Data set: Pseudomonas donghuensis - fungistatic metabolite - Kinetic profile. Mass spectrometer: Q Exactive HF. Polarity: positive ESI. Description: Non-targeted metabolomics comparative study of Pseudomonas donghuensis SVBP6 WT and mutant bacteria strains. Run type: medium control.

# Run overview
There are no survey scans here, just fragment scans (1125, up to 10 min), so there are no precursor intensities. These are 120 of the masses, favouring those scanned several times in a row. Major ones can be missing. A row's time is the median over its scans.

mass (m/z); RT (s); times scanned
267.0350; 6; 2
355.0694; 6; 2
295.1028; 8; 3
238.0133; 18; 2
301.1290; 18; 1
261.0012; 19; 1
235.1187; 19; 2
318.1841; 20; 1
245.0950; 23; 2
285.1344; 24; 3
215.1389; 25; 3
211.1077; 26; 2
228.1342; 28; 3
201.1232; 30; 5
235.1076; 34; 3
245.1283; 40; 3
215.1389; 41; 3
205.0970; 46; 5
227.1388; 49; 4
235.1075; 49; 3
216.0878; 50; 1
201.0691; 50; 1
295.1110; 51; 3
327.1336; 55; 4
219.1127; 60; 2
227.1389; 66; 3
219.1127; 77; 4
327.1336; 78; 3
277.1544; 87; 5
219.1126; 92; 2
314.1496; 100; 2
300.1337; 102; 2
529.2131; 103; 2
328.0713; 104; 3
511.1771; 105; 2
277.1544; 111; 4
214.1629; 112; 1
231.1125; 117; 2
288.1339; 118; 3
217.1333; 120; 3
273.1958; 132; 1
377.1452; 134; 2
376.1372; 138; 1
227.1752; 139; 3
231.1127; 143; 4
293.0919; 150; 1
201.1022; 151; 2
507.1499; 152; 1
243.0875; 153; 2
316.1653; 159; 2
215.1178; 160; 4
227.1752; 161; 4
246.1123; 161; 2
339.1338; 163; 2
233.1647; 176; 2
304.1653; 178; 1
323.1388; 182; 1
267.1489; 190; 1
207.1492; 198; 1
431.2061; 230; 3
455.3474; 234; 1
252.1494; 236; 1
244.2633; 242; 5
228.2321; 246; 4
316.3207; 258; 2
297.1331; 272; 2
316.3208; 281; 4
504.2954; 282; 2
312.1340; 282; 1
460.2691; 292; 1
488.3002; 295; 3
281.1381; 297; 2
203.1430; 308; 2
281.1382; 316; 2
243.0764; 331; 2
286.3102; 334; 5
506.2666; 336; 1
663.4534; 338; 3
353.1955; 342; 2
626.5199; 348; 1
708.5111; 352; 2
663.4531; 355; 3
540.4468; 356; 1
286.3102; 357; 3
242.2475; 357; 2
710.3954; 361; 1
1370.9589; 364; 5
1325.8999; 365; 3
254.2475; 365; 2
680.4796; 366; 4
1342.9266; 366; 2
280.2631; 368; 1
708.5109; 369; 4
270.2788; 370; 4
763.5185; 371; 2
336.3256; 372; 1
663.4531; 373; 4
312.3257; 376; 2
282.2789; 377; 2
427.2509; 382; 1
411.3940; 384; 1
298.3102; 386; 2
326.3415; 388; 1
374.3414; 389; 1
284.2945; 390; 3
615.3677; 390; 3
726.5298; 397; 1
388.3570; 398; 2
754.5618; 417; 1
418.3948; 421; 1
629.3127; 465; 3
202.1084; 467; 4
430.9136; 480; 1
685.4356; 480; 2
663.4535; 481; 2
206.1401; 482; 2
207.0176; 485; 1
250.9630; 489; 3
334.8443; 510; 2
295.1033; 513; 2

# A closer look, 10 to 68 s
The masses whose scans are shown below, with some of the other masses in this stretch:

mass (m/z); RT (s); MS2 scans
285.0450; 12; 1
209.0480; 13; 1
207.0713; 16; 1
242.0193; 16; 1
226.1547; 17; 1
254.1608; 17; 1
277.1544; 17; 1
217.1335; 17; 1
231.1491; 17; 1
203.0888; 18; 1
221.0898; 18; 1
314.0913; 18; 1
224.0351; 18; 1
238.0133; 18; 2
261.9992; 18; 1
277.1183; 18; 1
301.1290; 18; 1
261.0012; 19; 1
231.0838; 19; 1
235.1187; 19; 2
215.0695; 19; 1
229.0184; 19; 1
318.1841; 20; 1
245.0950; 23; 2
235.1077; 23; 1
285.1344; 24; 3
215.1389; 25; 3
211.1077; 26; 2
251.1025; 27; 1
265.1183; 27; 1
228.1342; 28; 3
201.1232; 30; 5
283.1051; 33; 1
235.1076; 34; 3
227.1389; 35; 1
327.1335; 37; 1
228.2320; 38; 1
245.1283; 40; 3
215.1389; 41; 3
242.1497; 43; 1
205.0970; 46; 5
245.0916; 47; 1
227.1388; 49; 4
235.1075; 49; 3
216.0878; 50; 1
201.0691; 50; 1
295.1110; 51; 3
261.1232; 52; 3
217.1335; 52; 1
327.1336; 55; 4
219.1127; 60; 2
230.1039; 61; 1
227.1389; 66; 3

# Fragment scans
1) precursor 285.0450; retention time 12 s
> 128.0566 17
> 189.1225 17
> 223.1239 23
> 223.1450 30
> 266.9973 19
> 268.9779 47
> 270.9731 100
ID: Reads as inorganic or metal-containing ion. Confidence 0.80.

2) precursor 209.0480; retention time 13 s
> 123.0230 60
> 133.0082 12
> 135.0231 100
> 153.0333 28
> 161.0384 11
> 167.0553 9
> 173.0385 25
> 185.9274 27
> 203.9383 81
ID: Reads as inorganic or metal-containing ion. This scan alone may not settle the call. Confidence 0.78.

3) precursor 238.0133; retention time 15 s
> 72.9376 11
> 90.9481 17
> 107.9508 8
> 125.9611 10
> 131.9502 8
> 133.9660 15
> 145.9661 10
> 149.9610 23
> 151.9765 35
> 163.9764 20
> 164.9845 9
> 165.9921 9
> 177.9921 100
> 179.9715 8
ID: Reads as inorganic or metal-containing ion. Confidence 0.80.

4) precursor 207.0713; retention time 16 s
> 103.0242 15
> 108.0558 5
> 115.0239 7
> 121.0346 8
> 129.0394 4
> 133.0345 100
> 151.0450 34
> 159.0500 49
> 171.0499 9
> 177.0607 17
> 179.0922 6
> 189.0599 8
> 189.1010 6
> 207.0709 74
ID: Losses from the precursor: CH2O to 177.0607. Low-mass fragments fit 108.0558 C5H6N3+.

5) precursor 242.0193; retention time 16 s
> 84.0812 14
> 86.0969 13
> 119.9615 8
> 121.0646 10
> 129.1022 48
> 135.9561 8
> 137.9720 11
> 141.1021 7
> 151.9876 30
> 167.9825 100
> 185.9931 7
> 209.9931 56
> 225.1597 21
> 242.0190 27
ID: Reads as inorganic or metal-containing ion. Confidence 0.80.

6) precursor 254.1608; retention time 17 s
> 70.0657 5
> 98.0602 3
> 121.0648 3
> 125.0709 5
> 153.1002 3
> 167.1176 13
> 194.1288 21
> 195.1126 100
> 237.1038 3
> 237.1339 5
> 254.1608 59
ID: [M+H]+ of C11H19N5O2; a weak lead is Verpacamide A, NC(N)=NCCCC1NC(=O)C2CCCN2C1=O or something close to it. Confidence 0.60. Class: Carboxylic acids and derivatives.
Peak formulas, by exact mass:
- 70.0657 C4H8N+ loss of C7H12N4O2
- 125.0709 C6H9N2O+ loss of C5H11N3O
- 167.1176 C9H15N2O+ loss of C2H5N3O
- 194.1288 C10H16N3O+ loss of CH4N2O
- 195.1126 C10H15N2O2+ loss of CH5N3
- 237.1339 C11H17N4O2+ loss of NH3
- 254.1608 C11H20N5O2+ precursor

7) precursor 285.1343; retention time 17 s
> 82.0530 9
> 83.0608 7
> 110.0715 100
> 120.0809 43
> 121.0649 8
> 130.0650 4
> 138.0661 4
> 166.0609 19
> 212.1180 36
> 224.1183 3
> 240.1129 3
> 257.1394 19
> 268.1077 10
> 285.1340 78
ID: [M+H]+ of C15H16N4O2; probably CYCLO(-HIS-PHE), O=C1NC(Cc2cnc[nH]2)C(=O)NC1Cc1ccccc1 or a near isomer. Confidence 0.71. Class: Carboxylic acids and derivatives.
Peak formulas, by exact mass:
- 83.0608 C4H7N2+
- 110.0715 C5H8N3+ loss of C10H9NO2
- 120.0809 C8H10N+ loss of C7H7N3O2
- 121.0649 C8H9O+ loss of C7H8N4O
- 166.0609 C7H8N3O2+ loss of C8H9N
- 212.1180 C13H14N3+ loss of C2H3NO2
- 257.1394 C14H17N4O+ loss of CO
- 268.1077 C15H14N3O2+ loss of NH3
- 285.1340 C15H17N4O2+ precursor

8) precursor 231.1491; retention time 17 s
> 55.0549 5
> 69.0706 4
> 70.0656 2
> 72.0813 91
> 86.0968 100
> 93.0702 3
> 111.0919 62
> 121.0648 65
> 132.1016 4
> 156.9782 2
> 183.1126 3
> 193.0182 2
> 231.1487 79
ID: Composition C14H19N2O+; not identified further. Confidence 0.97.
Peak formulas, by exact mass:
- 55.0549 C4H7+ loss of C10H12N2O
- 69.0706 C5H9+ loss of C9H10N2O
- 72.0813 C4H10N+ loss of C10H9NO
- 86.0968 C5H12N+ loss of C9H7NO
- 111.0919 C6H11N2+ loss of C8H8O
- 121.0648 C8H9O+ loss of C6H10N2
- 231.1487 C14H19N2O+ precursor

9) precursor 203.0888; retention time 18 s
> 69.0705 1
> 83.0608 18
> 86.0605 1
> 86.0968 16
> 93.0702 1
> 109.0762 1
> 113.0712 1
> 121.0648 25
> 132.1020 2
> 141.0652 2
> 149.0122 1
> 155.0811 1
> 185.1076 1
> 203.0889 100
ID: Low-mass fragments fit 109.0762 C6H9N2+, 93.0702 C7H9+, 83.0608 C4H7N2+.

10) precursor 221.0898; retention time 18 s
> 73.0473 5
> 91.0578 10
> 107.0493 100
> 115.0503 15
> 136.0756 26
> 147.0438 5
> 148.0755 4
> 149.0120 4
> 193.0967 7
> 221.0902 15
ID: Low-mass fragments fit 136.0756 C8H10NO+, 115.0503 C4H7N2O2+, 107.0493 C7H7O+. Possible markers: 136.0756 (tyrosine immonium).

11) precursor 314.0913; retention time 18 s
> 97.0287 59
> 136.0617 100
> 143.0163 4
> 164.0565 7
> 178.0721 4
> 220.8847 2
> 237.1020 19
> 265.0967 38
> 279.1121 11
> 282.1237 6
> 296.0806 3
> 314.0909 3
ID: Tentatively 5'-Deoxy-5'-(methylsulfinyl)adenosine, C[S+]([O-])CC1OC(n2cnc3c(N)ncnc32)C(O)C1O (C11H15N5O4S, [M+H]+). Confidence 0.69. Class: 5'-deoxyribonucleosides.
Structure candidates for C11H15N5O4S [M+H]+, most likely first:
- 5'-Deoxy-5'-(methylsulfinyl)adenosine, C[S+]([O-])CC1OC(n2cnc3c(N)ncnc32)C(O)C1O, p=0.69
- something else, p=0.31
Peak formulas, by exact mass:
- 97.0287 C5H5O2+
- 136.0617 C5H6N5+ loss of C6H10O4S
- 164.0565 C6H6N5O+ loss of C5H10O3S
- 314.0909 C11H16N5O4S+ precursor

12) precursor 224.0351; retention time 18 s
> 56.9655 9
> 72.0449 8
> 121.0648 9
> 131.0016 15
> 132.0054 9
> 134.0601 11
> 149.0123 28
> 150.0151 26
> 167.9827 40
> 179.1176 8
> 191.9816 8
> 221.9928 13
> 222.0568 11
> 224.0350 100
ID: Low-mass fragments fit 72.0449 C3H6NO+.

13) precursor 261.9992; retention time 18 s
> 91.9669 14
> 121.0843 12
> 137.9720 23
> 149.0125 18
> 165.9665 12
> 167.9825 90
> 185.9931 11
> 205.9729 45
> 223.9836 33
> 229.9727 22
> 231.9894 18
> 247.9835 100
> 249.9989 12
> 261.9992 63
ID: Reads as inorganic or metal-containing ion. Confidence 0.80.

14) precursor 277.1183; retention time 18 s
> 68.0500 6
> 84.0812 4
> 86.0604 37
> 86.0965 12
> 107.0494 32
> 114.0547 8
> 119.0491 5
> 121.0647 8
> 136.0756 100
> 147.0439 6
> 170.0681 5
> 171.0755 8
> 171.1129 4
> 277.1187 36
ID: Composition C14H17N2O4+; not identified further. Confidence 0.98. Class: Carboxylic acids and derivatives.
Peak formulas, by exact mass:
- 68.0500 C4H6N+
- 84.0812 C5H10N+ loss of C9H7NO4
- 86.0604 C4H8NO+ loss of C10H9NO3
- 86.0965 C5H12N+ loss of C9H5NO4
- 107.0494 C7H7O+ loss of C7H10N2O3
- 114.0547 C5H8NO2+ loss of C9H9NO2
- 119.0491 C8H7O+ loss of C6H10N2O3
- 121.0647 C8H9O+ loss of C6H8N2O3
- 136.0756 C8H10NO+ loss of C6H7NO3
- 147.0439 C9H7O2+ loss of C5H10N2O2
- 277.1187 C14H17N2O4+ precursor

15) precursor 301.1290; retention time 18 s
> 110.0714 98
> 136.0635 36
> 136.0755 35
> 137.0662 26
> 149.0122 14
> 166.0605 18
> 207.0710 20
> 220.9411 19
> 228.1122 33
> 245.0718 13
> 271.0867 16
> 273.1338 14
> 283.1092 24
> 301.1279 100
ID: Losses from the precursor: CO to 273.1338. Formula candidates: C15H17N4O3+ 0.81. If right, neutral C15H16N4O3, [M+H]+. Assuming C15H17N4O3+: peaks explained: 166.0605 C7H8N3O2+, 136.0755 C8H10NO+, 110.0714 C5H8N3+.

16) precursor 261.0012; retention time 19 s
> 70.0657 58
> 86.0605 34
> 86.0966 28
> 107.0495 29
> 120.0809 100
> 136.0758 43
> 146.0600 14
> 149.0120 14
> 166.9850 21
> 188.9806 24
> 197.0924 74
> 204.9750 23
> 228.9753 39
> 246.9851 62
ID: Losses from the precursor: CH4O to 228.9753.

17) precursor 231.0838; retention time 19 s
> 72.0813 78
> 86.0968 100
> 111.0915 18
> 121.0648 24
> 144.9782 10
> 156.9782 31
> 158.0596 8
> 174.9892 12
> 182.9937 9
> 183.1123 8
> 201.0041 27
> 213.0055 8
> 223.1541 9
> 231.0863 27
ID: Low-mass fragments fit 121.0648 C8H9O+, 111.0915 C6H11N2+.

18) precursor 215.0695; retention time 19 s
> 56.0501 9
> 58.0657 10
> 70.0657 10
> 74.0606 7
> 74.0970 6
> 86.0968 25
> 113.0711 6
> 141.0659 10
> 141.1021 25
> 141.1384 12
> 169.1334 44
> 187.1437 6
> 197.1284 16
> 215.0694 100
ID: Low-mass fragments fit 113.0711 C5H9N2O+, 86.0968 C5H12N+. Possible markers: 86.0968 (leucine or isoleucine immonium).

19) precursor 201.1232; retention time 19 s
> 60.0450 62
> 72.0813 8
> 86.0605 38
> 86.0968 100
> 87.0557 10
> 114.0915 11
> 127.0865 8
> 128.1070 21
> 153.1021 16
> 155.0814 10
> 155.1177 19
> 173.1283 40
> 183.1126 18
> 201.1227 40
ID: C9H17N2O3+; most likely C9H16N2O3 as [M+H]+. No structure assigned. Confidence 0.87. Class: Carboxylic acids and derivatives.
Peak formulas, by exact mass:
- 60.0450 C2H6NO+ loss of C7H11NO2
- 72.0813 C4H10N+ loss of C5H7NO3
- 86.0605 C4H8NO+ loss of C5H9NO2
- 86.0968 C5H12N+ loss of C4H5NO3
- 87.0557 C3H7N2O+ loss of C6H10O2
- 114.0915 C6H12NO+ loss of C3H5NO2
- 127.0865 C6H11N2O+ loss of C3H6O2
- 128.1070 C7H14NO+ loss of C2H3NO2
- 153.1021 C8H13N2O+ loss of CH4O2
- 155.0814 C7H11N2O2+ loss of C2H6O
- 155.1177 C8H15N2O+ loss of CH2O2
- 173.1283 C8H17N2O2+ loss of CO
- 183.1126 C9H15N2O2+ loss of H2O
- 201.1227 C9H17N2O3+ precursor

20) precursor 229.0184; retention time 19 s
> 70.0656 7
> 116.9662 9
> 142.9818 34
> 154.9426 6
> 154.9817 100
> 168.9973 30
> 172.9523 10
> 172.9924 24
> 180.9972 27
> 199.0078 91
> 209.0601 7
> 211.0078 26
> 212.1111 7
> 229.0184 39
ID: Losses from the precursor: H2O to 211.0078, CH2O to 199.0078, C2H4O2 to 168.9973.

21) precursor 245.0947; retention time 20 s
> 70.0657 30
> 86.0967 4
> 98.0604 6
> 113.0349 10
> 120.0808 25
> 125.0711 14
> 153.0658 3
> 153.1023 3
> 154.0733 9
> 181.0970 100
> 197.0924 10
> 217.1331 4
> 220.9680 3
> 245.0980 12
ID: [M+H]+ of C10H16N2O3S; a weak lead is Cyclo(L-Pro-OMet), C[S+]([O-])CCC1NC(=O)C2CCCN2C1=O or something close to it. Confidence 0.55. Class: Carboxylic acids and derivatives.
Peak formulas, by exact mass:
- 70.0657 C4H8N+ loss of C6H9NO3S
- 98.0604 C5H8NO+ loss of C5H9NO2S
- 113.0349 C4H5N2O2+ loss of C6H12OS
- 120.0808 C8H10N+ loss of C2H7NO3S
- 125.0711 C6H9N2O+ loss of C4H8O2S
- 181.0970 C9H13N2O2+ loss of CH4OS
- 197.0924 C9H13N2O3+ loss of CH4S
- 245.0980 C10H17N2O3S+ precursor

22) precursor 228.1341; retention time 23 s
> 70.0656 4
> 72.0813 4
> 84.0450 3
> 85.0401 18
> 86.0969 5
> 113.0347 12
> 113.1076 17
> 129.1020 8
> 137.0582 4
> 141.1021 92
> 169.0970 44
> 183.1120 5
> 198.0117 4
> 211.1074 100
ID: C10H18N3O3+; most likely C10H17N3O3 as [M+H]+. No structure assigned. Confidence 0.89. Class: Carboxylic acids and derivatives.
Structure candidates for C10H17N3O3 [M+H]+, most likely first:
- Cordycedipeptide A, CCC(C)C1NC(=O)C(CC(N)=O)NC1=O, p=0.39
- CC(C)CC1NC(=O)C(CC(N)=O)NC1=O, p=0.20
- something else, p=0.41
Peak formulas, by exact mass:
- 70.0656 C4H8N+ loss of C6H10N2O3
- 72.0813 C4H10N+ loss of C6H8N2O3
- 85.0401 C3H5N2O+ loss of C7H13NO2
- 86.0969 C5H12N+ loss of C5H6N2O3
- 113.0347 C4H5N2O2+ loss of C6H13NO
- 113.1076 C6H13N2+ loss of C4H5NO3
- 129.1020 C6H13N2O+ loss of C4H5NO2
- 141.1021 C7H13N2O+ loss of C3H5NO2
- 169.0970 C8H13N2O2+ loss of C2H5NO
- 183.1120 C9H15N2O2+ loss of CH3NO
- 211.1074 C10H15N2O3+ loss of NH3

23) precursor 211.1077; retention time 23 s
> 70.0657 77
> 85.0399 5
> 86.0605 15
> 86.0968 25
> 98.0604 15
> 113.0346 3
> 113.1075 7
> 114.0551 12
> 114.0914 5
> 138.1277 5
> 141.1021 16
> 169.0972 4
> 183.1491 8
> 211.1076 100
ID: Appears at about the same time as scan 22, and together they fit one molecule, C10H17N3O3, as [M+H]+ there and [M+H-NH3]+ here. That would make the ion C10H15N2O3+.
Peak formulas, by exact mass:
- 70.0657 C4H8N+ loss of C6H7NO3
- 85.0399 C3H5N2O+ loss of C7H10O2
- 86.0605 C4H8NO+ loss of C6H7NO2
- 86.0968 C5H12N+ loss of C5H3NO3
- 98.0604 C5H8NO+ loss of C5H7NO2
- 113.0346 C4H5N2O2+ loss of C6H10O
- 113.1075 C6H13N2+ loss of C4H2O3
- 114.0551 C5H8NO2+ loss of C5H7NO
- 114.0914 C6H12NO+ loss of C4H3NO2
- 141.1021 C7H13N2O+ loss of C3H2O2
- 169.0972 C8H13N2O2+ loss of C2H2O
- 211.1076 C10H15N2O3+ precursor

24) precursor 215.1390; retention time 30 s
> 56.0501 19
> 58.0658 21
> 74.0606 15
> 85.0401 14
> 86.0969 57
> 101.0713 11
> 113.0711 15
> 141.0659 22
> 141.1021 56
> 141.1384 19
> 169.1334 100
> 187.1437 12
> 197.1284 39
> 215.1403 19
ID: C10H19N2O3+; most likely C10H18N2O3 as [M+H]+. No structure assigned. Confidence 0.99.
Structure candidates for C10H18N2O3 [M+H]+, most likely first:
- CC(C)CC1NC(=O)C(C(C)O)NC1=O, p=0.20
- 3-butan-2-yl-6-(1-hydroxyethyl)piperazine-2,5-dione, CCC(C)C1NC(=O)C(C(C)O)NC1=O (in silico), p=0.08
- something else, p=0.72
Peak formulas, by exact mass:
- 56.0501 C3H6N+ loss of C7H13NO3
- 58.0658 C3H8N+ loss of C7H11NO3
- 74.0606 C3H8NO+ loss of C7H11NO2
- 85.0401 C3H5N2O+ loss of C7H14O2
- 86.0969 C5H12N+ loss of C5H7NO3
- 101.0713 C4H9N2O+ loss of C6H10O2
- 113.0711 C5H9N2O+ loss of C5H10O2
- 141.0659 C6H9N2O2+ loss of C4H10O
- 141.1021 C7H13N2O+ loss of C3H6O2
- 141.1384 C8H17N2+ loss of C2H2O3
- 169.1334 C9H17N2O+ loss of CH2O2
- 187.1437 C9H19N2O2+ loss of CO
- 197.1284 C10H17N2O2+ loss of H2O
- 215.1403 C10H19N2O3+ precursor

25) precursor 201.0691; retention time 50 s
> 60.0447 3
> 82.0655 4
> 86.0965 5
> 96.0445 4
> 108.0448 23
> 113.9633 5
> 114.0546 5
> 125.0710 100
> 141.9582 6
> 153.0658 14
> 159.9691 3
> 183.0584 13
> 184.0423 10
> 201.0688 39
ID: Composition C8H13N2O2S+; not identified further. Confidence 0.99.
Peak formulas, by exact mass:
- 86.0965 C5H12N+ loss of C3HNO2S
- 108.0448 C6H6NO+ loss of C2H7NOS
- 114.0546 C5H8NO2+ loss of C3H5NS
- 125.0710 C6H9N2O+ loss of C2H4OS
- 153.0658 C7H9N2O2+ loss of CH4S
- 183.0584 C8H11N2OS+ loss of H2O
- 184.0423 C8H10NO2S+ loss of NH3
- 201.0688 C8H13N2O2S+ precursor

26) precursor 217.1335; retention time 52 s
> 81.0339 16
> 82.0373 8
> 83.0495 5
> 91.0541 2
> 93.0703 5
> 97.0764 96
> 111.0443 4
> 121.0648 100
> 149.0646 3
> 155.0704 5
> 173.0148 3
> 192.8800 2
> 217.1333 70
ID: Composition C13H17N2O+; not identified further. Confidence 0.98.
Peak formulas, by exact mass:
- 81.0339 C5H5O+ loss of C8H12N2
- 83.0495 C5H7O+ loss of C8H10N2
- 93.0703 C7H9+ loss of C6H8N2O
- 97.0764 C5H9N2+ loss of C8H8O
- 121.0648 C8H9O+ loss of C5H8N2
- 217.1333 C13H17N2O+ precursor

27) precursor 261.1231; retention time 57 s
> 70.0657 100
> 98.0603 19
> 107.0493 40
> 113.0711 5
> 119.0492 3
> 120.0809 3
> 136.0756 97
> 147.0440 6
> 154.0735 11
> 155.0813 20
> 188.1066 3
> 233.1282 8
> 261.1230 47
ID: C14H16N2O3, seen as [M+H]+. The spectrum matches cyclo(tyrosyl-prolyl), O=C1C(Cc2ccc(O)cc2)N=C(O)C2CCCN12 (MSI level 2). No standard was run, so an isomer is possible. Compound class: Carboxylic acids and derivatives.
Peak formulas, by exact mass:
- 70.0657 C4H8N+ pyrrolinium (proline/pyrrolidine immonium)
- 98.0603 C5H8NO+ loss of C9H9NO2
- 107.0493 C7H7O+ hydroxybenzyl
- 113.0711 C5H9N2O+ loss of C9H8O2
- 119.0492 C8H7O+ loss of C6H10N2O2
- 136.0756 C8H10NO+ tyrosine immonium
- 147.0440 C9H7O2+ loss of C5H10N2O
- 154.0735 C7H10N2O2+•
- 155.0813 C7H11N2O2+ (*C1N=C(O)C2CCCN2C1=O)
- 188.1066 C12H14NO+ loss of C2H3NO2
- 233.1282 C13H17N2O2+ loss of CO
- 261.1230 C14H17N2O3+ precursor

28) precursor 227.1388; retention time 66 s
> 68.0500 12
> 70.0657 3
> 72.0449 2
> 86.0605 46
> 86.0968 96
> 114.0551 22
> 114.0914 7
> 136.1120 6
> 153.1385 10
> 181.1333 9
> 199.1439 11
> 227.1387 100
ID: C11H19N2O3+; most likely C11H18N2O3 as [M+H]+. No structure assigned. Confidence 0.96. Class: Carboxylic acids and derivatives.
Structure candidates for C11H18N2O3 [M+H]+, most likely first:
- CC(C)CC1NC(=O)C2C(O)CCN2C1=O, p=0.27
- cyclo(L-Leu-L-4-Hyp), CC(C)CC1NC(=O)C2CC(O)CN2C1=O, p=0.12
- cyclo(2-Hydroxy-Pro-Leu), CC(C)CC1NC(=O)C2(O)CCCN2C1=O, p=0.09
- CCC(C)C1NC(=O)C2C(O)CCN2C1=O, p=0.06
- CC(C)CC1N=C(O)C2CCC(O)N2C1=O, p=0.06
- something else, p=0.40
Peak formulas, by exact mass:
- 68.0500 C4H6N+ loss of C7H13NO3
- 86.0605 C4H8NO+ loss of C7H11NO2
- 86.0968 C5H12N+ loss of C6H7NO3
- 114.0551 C5H8NO2+ loss of C6H11NO
- 114.0914 C6H12NO+ loss of C5H7NO2
- 136.1120 C9H14N+ loss of C2H5NO3
- 153.1385 C9H17N2+ loss of C2H2O3
- 181.1333 C10H17N2O+ loss of CH2O2
- 199.1439 C10H19N2O2+ loss of CO
- 227.1387 C11H19N2O3+ precursor

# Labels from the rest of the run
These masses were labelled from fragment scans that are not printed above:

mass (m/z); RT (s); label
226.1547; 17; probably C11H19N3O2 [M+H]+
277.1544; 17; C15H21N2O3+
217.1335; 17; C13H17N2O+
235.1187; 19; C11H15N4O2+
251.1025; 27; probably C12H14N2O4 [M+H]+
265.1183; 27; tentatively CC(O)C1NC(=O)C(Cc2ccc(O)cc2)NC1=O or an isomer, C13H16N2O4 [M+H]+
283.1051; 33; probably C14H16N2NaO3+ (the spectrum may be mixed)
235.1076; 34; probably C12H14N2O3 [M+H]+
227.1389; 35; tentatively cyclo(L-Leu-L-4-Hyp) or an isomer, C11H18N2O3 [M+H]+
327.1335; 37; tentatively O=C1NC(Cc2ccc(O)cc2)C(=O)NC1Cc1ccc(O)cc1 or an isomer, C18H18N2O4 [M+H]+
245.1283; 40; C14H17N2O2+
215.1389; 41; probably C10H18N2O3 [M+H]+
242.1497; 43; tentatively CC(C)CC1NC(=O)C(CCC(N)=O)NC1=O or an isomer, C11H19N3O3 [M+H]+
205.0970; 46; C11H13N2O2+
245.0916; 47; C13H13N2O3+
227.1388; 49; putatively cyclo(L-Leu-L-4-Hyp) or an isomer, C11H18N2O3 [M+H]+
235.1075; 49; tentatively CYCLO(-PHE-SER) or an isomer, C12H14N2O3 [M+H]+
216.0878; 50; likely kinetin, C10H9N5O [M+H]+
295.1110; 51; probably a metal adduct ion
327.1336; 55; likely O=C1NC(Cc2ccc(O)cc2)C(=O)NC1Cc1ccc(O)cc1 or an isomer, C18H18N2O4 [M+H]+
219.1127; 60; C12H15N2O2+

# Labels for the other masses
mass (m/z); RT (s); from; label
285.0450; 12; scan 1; probably an inorganic or metal-containing ion
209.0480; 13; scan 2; probably an inorganic or metal-containing ion
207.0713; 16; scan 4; unlabelled
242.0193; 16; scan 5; probably an inorganic or metal-containing ion
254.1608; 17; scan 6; tentatively Verpacamide A or an isomer, C11H19N5O2 [M+H]+
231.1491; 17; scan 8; C14H19N2O+
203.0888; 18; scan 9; unlabelled
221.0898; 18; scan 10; unlabelled
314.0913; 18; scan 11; tentatively 5'-Deoxy-5'-(methylsulfinyl)adenosine, C11H15N5O4S [M+H]+
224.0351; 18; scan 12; unlabelled
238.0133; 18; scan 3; probably an inorganic or metal-containing ion
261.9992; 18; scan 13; probably an inorganic or metal-containing ion
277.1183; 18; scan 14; C14H17N2O4+
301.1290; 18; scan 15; unlabelled
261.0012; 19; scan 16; unlabelled
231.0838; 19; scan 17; unlabelled
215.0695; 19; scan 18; unlabelled
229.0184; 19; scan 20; unlabelled
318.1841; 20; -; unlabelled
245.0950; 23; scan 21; tentatively Cyclo(L-Pro-OMet) or an isomer, C10H16N2O3S [M+H]+
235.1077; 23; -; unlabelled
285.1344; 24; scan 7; likely CYCLO(-HIS-PHE) or an isomer, C15H16N4O2 [M+H]+
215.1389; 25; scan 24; probably C10H18N2O3 [M+H]+
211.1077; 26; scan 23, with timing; probably [M+H-NH3]+ of the molecule that gives 228.1342 (C10H17N3O3)
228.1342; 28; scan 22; probably C10H17N3O3 [M+H]+
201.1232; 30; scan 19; probably C9H16N2O3 [M+H]+
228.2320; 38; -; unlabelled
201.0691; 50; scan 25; C8H13N2O2S+
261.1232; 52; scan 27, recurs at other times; putatively cyclo(tyrosyl-prolyl), C14H16N2O3 [M+H]+ (perhaps background, or a peak's tail)
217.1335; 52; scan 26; C13H17N2O+
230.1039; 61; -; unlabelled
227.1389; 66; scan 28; probably C11H18N2O3 [M+H]+

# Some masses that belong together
- At 28 s, 2 masses probably come from one molecule, C10H17N3O3: 228.1342 [M+H]+ and 211.1077 [M+H-NH3]+.